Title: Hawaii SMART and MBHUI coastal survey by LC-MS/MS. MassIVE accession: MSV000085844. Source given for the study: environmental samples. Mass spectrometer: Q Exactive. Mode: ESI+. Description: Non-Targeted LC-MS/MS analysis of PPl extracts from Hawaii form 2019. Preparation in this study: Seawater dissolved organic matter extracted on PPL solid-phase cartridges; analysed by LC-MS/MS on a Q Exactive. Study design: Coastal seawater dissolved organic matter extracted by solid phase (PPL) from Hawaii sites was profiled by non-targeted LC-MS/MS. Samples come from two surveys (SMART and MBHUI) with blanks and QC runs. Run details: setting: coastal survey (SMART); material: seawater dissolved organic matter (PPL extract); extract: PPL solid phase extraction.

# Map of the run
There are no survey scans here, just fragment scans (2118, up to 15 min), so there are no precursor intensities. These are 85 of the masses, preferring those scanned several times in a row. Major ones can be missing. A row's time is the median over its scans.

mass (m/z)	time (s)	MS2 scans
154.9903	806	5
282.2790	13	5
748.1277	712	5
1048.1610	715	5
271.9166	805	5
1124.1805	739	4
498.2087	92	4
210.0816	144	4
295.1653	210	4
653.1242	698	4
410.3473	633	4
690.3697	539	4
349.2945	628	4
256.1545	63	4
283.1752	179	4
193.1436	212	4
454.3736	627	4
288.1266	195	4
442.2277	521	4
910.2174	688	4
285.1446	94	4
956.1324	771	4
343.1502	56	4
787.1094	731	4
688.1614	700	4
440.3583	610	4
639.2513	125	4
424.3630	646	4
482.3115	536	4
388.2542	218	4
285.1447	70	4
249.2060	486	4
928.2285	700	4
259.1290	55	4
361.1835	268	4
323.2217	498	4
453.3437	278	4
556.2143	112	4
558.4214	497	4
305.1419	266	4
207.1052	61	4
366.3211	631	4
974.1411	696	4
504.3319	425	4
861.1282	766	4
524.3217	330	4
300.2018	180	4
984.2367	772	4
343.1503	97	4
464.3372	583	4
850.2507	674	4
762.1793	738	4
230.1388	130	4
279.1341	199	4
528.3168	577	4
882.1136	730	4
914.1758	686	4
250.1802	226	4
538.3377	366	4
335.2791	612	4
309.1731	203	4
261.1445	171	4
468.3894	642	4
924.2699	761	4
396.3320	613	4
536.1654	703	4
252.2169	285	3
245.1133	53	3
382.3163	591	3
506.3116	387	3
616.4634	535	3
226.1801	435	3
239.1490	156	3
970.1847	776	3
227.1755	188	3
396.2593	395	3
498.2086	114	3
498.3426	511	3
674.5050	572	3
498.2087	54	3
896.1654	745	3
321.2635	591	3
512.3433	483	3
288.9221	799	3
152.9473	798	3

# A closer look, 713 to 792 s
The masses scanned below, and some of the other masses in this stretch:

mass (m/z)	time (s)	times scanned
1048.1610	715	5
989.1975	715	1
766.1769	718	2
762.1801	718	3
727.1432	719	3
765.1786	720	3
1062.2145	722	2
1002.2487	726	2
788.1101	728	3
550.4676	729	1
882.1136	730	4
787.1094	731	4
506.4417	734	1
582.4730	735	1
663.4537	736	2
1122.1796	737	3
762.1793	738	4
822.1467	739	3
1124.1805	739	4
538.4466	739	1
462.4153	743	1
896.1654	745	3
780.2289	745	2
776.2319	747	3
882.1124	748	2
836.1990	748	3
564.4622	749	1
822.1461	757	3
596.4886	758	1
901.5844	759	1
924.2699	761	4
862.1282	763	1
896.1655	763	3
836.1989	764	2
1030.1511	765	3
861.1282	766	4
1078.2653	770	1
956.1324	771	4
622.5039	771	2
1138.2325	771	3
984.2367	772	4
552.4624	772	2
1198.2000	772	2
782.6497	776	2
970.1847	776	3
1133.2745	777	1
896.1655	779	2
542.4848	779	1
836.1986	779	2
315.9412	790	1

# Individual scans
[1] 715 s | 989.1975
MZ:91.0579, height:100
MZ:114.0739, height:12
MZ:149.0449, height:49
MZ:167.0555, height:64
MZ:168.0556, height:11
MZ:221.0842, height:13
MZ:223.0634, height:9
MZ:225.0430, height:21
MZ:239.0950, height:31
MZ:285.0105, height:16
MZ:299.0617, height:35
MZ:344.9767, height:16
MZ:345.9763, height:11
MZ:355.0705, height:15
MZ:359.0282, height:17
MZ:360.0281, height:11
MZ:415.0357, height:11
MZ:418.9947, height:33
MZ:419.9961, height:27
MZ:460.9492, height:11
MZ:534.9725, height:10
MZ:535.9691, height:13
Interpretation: Fragments with one fitting formula: 168.0556 C10H6N3+, 149.0449 C5H9O5+. Formula: undetermined. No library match.

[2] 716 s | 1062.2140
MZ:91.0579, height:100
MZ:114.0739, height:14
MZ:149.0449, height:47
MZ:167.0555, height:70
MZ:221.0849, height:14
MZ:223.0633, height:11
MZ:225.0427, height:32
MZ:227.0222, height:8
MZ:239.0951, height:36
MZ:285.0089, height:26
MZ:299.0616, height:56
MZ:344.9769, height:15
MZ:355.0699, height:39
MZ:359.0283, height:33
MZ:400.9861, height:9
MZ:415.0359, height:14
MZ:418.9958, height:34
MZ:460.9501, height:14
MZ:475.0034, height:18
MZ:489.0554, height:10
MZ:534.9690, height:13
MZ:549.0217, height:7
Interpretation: Likely siloxane background ion.

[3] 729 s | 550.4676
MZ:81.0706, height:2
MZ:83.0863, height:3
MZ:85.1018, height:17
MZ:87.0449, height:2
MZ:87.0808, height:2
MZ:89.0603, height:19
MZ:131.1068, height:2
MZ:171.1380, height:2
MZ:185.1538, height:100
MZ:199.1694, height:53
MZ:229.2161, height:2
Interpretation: Ion C30H64NO7+, likely [M+NH4]+ of C30H60O7; structure open. Likely class: Fatty Acyls.
Annotated peaks:
- m/z 199.1694 C12H23O2+
- m/z 185.1538 C11H21O2+
- m/z 85.1018 C6H13+
Candidates for C30H60O7 [M+NH4]+, with the chance of each:
- CCCCCCCCCCOCCOCCOCCOCCOCCOC(=O)CCCCCCCCC: 0.13
- CCCCCCCCCCCOCCOCCOCCOCCOCCOC(=O)CCCCCCCC (in silico): 0.09
- something else: 0.78

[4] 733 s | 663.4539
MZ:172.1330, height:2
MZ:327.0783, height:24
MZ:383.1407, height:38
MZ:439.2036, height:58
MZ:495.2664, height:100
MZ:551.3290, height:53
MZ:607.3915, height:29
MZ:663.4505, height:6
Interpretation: Neutral formula C42H63O4P ([M+H]+); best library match Tris(2,4-di-tert-butylphenyl)phosphate, SMILES CC(C)(C)c1ccc(OP(=O)(Oc2ccc(C(C)(C)C)cc2C(C)(C)C)Oc2ccc(C(C)(C)C)cc2C(C)(C)C)c(C(C)(C)C)c1. (Organic acids and derivatives / Organic phosphoric acids and derivatives).
Annotated peaks:
- m/z 663.4505 C42H64O4P+ precursor
- m/z 607.3915 C38H56O4P+ loss of C4H8
- m/z 551.3290 C34H48O4P+
- m/z 495.2664 C30H40O4P+
- m/z 439.2036 C26H32O4P+
- m/z 383.1407 C22H24O4P+

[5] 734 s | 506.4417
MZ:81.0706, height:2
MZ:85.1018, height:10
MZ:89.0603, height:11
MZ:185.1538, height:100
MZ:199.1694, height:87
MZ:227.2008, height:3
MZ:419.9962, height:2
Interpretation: Ion C28H60NO6+, likely [M+NH4]+ of C28H56O6; structure open.
Annotated peaks:
- m/z 199.1694 C12H23O2+
- m/z 185.1538 C11H21O2+
- m/z 85.1018 C6H13+
Candidates for C28H56O6 [M+NH4]+, with the chance of each:
- CCCCCCCCCCCOCCOCCOCCOCCOC(=O)CCCCCCCC (in silico): 0.19
- something else: 0.81

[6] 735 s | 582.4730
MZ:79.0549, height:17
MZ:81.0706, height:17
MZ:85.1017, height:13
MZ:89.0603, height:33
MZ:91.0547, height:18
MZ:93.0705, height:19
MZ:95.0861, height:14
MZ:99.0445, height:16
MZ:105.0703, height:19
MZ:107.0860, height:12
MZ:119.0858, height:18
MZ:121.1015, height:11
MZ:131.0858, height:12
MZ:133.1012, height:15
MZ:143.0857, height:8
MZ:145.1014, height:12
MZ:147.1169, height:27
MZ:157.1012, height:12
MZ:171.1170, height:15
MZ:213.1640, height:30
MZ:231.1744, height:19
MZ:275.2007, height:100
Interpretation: Ion C34H64NO6+, likely [M+NH4]+ of C34H60O6; structure open.
Annotated peaks:
- m/z 275.2007 C18H27O2+
- m/z 231.1744 C16H23O+
- m/z 213.1640 C16H21+
- m/z 171.1170 C13H15+
- m/z 157.1012 C12H13+
- m/z 147.1169 C11H15+
- m/z 145.1014 C11H13+
- m/z 143.0857 C11H11+
- m/z 133.1012 C10H13+
- m/z 131.0858 C10H11+
- m/z 121.1015 C9H13+
- m/z 119.0858 C9H11+
- m/z 107.0860 C8H11+
- m/z 105.0703 C8H9+
- m/z 99.0445 C5H7O2+
- m/z 95.0861 C7H11+
- m/z 93.0705 C7H9+
- m/z 91.0547 C7H7+
- m/z 85.1017 C6H13+
- m/z 81.0706 C6H9+
- m/z 79.0549 C6H7+

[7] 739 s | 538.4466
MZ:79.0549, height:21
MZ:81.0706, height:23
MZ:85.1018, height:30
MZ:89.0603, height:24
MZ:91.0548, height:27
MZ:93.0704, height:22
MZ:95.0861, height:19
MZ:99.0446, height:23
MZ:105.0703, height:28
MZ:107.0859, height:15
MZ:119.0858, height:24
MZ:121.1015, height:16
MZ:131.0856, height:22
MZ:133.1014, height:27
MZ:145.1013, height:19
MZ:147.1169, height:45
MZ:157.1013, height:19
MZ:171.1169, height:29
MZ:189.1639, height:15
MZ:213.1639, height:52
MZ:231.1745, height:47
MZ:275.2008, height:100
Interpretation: Tentative composition C32H60NO5+.
Annotated peaks:
- m/z 275.2008 C18H27O2+
- m/z 231.1745 C16H23O+
- m/z 213.1639 C16H21+
- m/z 189.1639 C14H21+
- m/z 171.1169 C13H15+
- m/z 157.1013 C12H13+
- m/z 147.1169 C11H15+
- m/z 145.1013 C11H13+
- m/z 133.1014 C10H13+
- m/z 131.0856 C10H11+
- m/z 121.1015 C9H13+
- m/z 119.0858 C9H11+
- m/z 107.0859 C8H11+
- m/z 105.0703 C8H9+
- m/z 99.0446 C5H7O2+
- m/z 95.0861 C7H11+
- m/z 93.0704 C7H9+
- m/z 91.0548 C7H7+
- m/z 85.1018 C6H13+
- m/z 81.0706 C6H9+
- m/z 79.0549 C6H7+

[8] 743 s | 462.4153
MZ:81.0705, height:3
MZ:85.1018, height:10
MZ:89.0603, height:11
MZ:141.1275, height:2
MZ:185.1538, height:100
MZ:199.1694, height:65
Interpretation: The ion is C26H56NO5+. Likely class: Fatty Acyls.
Annotated peaks:
- m/z 199.1694 C12H23O2+
- m/z 185.1538 C11H21O2+
- m/z 85.1018 C6H13+

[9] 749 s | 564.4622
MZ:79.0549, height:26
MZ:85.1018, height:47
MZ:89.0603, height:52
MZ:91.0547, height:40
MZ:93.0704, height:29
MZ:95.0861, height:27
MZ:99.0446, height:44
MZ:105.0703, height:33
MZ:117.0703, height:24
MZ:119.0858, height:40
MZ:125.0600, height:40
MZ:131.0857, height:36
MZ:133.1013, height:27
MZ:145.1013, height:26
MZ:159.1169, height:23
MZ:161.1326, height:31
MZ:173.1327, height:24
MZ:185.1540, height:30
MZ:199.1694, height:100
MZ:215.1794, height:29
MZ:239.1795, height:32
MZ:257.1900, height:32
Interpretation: Best formula C34H58O5 as [M+NH4]+; not identified further.
Annotated peaks:
- m/z 257.1900 C18H25O+
- m/z 239.1795 C18H23+
- m/z 215.1794 C16H23+
- m/z 199.1694 C12H23O2+
- m/z 185.1540 C11H21O2+
- m/z 173.1327 C13H17+
- m/z 161.1326 C12H17+
- m/z 159.1169 C12H15+
- m/z 145.1013 C11H13+
- m/z 133.1013 C10H13+
- m/z 131.0857 C10H11+
- m/z 125.0600 C7H9O2+
- m/z 119.0858 C9H11+
- m/z 117.0703 C9H9+
- m/z 105.0703 C8H9+
- m/z 99.0446 C5H7O2+
- m/z 95.0861 C7H11+
- m/z 93.0704 C7H9+
- m/z 91.0547 C7H7+
- m/z 85.1018 C6H13+
- m/z 79.0549 C6H7+

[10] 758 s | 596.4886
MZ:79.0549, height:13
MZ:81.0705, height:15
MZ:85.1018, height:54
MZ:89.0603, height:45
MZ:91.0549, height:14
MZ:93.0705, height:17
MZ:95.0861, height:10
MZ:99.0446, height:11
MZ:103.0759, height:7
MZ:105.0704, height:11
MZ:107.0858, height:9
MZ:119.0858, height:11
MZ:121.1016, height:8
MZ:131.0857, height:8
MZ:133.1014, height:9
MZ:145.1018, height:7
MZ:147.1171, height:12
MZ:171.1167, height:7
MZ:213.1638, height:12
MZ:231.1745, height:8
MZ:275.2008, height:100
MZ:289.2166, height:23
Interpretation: Ion C35H66NO6+, likely [M+NH4]+ of C35H62O6; structure open.
Annotated peaks:
- m/z 289.2166 C19H29O2+
- m/z 275.2008 C18H27O2+
- m/z 231.1745 C16H23O+
- m/z 213.1638 C16H21+
- m/z 171.1167 C13H15+
- m/z 147.1171 C11H15+
- m/z 145.1018 C11H13+
- m/z 133.1014 C10H13+
- m/z 131.0857 C10H11+
- m/z 121.1016 C9H13+
- m/z 119.0858 C9H11+
- m/z 107.0858 C8H11+
- m/z 105.0704 C8H9+
- m/z 103.0759 C5H11O2+
- m/z 99.0446 C5H7O2+
- m/z 95.0861 C7H11+
- m/z 93.0705 C7H9+
- m/z 91.0549 C7H7+
- m/z 85.1018 C6H13+
- m/z 81.0705 C6H9+
- m/z 79.0549 C6H7+

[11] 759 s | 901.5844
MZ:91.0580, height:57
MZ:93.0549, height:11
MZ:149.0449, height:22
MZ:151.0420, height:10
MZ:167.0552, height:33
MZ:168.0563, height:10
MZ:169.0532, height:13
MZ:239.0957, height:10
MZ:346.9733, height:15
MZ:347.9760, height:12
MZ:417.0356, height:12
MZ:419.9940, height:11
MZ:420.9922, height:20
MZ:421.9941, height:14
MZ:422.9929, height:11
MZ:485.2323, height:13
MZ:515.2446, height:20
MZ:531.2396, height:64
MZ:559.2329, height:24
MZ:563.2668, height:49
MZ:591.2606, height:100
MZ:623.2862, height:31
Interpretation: Ion C56H77N4O6+, likely [M+H]+ of C56H76N4O6; structure open. Likely class: Tetrapyrroles and derivatives. This scan alone may not settle the call.
Annotated peaks:
- m/z 623.2862 C36H39N4O6+
- m/z 591.2606 C35H35N4O5+
- m/z 563.2668 C34H35N4O4+
- m/z 531.2396 C33H31N4O3+
- m/z 169.0532 C11H7NO+•
- m/z 167.0552 C5H11O6+
- m/z 149.0449 C5H9O5+
- m/z 93.0549 C3H9O3+

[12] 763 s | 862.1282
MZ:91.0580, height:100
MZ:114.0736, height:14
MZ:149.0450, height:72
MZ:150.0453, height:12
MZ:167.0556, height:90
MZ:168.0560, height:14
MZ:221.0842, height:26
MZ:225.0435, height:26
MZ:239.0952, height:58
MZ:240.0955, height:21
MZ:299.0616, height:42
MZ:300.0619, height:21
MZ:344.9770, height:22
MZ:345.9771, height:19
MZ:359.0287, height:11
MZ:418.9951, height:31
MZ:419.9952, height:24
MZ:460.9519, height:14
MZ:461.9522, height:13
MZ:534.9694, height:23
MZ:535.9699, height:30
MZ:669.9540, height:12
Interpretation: Fragments with one fitting formula: 149.0450 C5H9O5+. Formula: undetermined. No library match.

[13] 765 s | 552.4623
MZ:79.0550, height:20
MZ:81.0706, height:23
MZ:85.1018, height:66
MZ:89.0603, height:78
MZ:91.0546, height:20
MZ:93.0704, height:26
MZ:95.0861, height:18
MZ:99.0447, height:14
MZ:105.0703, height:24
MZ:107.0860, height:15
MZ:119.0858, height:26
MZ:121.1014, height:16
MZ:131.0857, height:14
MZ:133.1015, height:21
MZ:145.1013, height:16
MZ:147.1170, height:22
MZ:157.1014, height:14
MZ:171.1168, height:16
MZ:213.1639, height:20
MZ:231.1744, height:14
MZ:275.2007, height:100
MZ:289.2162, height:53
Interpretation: Tentative composition C33H62NO5+.
Annotated peaks:
- m/z 289.2162 C19H29O2+
- m/z 275.2007 C18H27O2+
- m/z 231.1744 C16H23O+
- m/z 213.1639 C16H21+
- m/z 171.1168 C13H15+
- m/z 157.1014 C12H13+
- m/z 147.1170 C11H15+
- m/z 145.1013 C11H13+
- m/z 133.1015 C10H13+
- m/z 131.0857 C10H11+
- m/z 121.1014 C9H13+
- m/z 119.0858 C9H11+
- m/z 107.0860 C8H11+
- m/z 105.0703 C8H9+
- m/z 99.0447 C5H7O2+
- m/z 95.0861 C7H11+
- m/z 93.0704 C7H9+
- m/z 91.0546 C7H7+
- m/z 85.1018 C6H13+
- m/z 81.0706 C6H9+
- m/z 79.0550 C6H7+

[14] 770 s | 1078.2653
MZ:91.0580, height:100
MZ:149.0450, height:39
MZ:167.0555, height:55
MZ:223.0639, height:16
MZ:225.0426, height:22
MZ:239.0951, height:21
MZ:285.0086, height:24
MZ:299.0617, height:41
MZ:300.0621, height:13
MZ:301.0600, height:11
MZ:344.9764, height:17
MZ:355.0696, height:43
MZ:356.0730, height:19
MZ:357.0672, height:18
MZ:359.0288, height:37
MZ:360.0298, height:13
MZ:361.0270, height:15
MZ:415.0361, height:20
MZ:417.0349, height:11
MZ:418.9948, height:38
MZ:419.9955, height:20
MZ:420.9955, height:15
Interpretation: Likely siloxane background ion.

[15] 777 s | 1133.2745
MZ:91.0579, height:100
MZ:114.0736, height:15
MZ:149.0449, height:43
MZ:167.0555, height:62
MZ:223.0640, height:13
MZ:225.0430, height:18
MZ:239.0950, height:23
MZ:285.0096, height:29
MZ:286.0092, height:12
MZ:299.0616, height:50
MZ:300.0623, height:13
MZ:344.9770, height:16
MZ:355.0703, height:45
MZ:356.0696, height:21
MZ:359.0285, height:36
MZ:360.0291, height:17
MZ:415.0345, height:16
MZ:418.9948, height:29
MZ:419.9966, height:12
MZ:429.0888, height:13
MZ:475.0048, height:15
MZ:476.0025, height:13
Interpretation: Likely siloxane background ion.

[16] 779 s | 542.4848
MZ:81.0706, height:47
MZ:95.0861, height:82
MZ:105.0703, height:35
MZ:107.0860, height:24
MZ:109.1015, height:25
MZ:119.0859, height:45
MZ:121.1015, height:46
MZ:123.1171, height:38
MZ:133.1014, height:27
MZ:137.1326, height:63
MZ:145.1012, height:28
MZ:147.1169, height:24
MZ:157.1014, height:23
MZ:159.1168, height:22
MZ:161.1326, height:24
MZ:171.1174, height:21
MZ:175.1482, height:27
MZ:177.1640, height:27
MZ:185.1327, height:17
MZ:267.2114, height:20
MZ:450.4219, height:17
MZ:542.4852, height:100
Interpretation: Fragments with one fitting formula: 171.1174 C13H15+, 161.1326 C12H17+, 159.1168 C12H15+, 157.1014 C12H13+, 147.1169 C11H15+, 145.1012 C11H13+, 137.1326 C10H17+, 133.1014 C10H13+, 123.1171 C9H15+, 121.1015 C9H13+, 119.0859 C9H11+, 109.1015 C8H13+, 107.0860 C8H11+, 105.0703 C8H9+, 95.0861 C7H11+, 81.0706 C6H9+. Formula: undetermined. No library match.

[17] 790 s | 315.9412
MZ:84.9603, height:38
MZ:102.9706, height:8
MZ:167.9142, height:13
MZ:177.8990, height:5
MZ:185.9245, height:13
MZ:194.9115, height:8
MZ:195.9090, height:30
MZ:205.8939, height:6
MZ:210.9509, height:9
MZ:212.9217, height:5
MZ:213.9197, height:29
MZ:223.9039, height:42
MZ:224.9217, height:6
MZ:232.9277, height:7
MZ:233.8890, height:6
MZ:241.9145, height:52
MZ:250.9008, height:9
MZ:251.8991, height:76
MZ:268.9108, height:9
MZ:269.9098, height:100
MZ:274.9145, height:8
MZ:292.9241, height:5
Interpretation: Likely inorganic or metal-containing ion.

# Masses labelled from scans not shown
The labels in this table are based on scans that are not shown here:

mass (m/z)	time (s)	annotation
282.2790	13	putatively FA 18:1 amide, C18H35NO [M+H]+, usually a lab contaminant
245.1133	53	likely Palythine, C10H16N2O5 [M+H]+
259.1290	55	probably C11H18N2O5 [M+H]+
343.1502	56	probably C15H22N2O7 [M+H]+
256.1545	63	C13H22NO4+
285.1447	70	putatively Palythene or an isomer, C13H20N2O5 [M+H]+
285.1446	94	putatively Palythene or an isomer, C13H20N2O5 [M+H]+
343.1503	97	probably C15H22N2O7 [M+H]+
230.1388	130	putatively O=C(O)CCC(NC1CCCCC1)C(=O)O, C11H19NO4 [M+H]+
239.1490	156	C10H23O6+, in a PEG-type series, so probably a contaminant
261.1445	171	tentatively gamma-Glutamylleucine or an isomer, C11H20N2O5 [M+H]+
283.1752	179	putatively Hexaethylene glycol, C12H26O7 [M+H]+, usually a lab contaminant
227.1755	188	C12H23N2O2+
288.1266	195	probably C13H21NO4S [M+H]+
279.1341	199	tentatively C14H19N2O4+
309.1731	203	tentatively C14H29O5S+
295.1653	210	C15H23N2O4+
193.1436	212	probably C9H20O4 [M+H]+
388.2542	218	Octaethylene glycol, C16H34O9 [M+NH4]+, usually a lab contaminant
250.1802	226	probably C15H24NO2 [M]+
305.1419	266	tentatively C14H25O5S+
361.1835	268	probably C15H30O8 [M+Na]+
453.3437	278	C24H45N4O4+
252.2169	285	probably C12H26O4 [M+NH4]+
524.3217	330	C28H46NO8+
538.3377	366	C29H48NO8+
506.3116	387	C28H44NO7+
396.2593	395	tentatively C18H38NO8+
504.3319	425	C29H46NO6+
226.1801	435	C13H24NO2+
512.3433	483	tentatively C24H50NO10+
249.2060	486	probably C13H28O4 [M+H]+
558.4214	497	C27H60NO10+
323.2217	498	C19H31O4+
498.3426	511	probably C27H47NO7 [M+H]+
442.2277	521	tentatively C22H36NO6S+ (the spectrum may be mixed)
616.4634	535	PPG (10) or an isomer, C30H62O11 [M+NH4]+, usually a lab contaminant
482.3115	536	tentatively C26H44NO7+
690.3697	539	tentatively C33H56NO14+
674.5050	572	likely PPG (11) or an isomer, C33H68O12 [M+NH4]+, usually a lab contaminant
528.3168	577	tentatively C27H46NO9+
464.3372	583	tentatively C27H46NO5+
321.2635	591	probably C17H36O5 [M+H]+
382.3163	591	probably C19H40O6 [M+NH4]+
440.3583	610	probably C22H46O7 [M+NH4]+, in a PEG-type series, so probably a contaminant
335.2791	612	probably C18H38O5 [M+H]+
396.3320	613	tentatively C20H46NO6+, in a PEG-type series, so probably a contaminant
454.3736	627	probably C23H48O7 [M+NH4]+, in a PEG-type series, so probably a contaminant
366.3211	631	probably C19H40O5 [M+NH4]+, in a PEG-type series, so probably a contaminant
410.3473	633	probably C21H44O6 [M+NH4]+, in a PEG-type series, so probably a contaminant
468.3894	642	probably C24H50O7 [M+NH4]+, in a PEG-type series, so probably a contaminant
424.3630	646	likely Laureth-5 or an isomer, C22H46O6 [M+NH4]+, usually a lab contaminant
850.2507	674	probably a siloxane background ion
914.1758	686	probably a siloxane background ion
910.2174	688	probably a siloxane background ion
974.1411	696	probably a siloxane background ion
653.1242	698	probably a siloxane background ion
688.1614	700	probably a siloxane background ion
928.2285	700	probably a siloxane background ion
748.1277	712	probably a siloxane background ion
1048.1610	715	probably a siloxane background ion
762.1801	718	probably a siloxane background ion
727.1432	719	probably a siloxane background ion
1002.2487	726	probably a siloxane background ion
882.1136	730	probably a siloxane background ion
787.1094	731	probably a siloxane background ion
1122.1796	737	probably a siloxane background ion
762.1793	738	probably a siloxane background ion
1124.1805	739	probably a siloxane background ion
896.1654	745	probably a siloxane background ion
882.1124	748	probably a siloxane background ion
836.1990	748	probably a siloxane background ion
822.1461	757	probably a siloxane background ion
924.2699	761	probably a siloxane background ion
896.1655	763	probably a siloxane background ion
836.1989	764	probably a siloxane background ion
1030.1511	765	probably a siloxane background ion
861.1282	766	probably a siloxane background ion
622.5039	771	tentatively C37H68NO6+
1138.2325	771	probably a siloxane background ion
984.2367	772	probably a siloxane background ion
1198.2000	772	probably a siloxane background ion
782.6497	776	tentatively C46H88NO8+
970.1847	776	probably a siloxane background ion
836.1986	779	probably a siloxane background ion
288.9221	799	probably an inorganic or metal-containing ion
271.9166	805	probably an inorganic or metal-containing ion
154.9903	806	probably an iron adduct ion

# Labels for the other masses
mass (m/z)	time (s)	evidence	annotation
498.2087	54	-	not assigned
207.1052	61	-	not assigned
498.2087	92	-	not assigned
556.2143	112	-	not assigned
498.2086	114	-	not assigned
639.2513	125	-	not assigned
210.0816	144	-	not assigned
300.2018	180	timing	probably [M+NH4]+ of the molecule that gives 283.1752 (putatively Hexaethylene glycol), usually a lab contaminant
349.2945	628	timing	probably [M+H]+ of the molecule that gives 366.3211 (C19H40O5), in a PEG-type series, so probably a contaminant
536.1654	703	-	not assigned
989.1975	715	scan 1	not assigned
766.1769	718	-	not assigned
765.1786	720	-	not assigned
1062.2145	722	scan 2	probably a siloxane background ion
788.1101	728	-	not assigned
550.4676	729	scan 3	probably C30H60O7 [M+NH4]+
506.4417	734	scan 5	probably C28H56O6 [M+NH4]+
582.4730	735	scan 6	probably C34H60O6 [M+NH4]+
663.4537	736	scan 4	putatively Tris(2,4-di-tert-butylphenyl)phosphate, C42H63O4P [M+H]+, usually a lab contaminant
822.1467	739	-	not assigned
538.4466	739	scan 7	tentatively C32H60NO5+
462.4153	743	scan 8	C26H56NO5+
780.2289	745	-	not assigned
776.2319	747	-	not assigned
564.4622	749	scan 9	probably C34H58O5 [M+NH4]+
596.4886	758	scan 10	probably C35H62O6 [M+NH4]+
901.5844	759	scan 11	probably C56H76N4O6 [M+H]+
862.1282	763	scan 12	not assigned
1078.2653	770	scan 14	probably a siloxane background ion
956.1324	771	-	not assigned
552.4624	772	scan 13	tentatively C33H62NO5+
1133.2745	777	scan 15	probably a siloxane background ion
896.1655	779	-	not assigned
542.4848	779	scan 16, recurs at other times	not assigned (perhaps background, or a peak's tail)
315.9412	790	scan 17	probably an inorganic or metal-containing ion
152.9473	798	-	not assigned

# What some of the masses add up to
- At 179 s, 2 masses probably come from one molecule, putatively Hexaethylene glycol (C12H26O7), usually a lab contaminant: 283.1752 [M+H]+ and 300.2018 [M+NH4]+.
- At 631 s, 2 masses probably come from one molecule, C19H40O5, in a PEG-type series, so probably a contaminant: 366.3211 [M+NH4]+ and 349.2945 [M+H]+.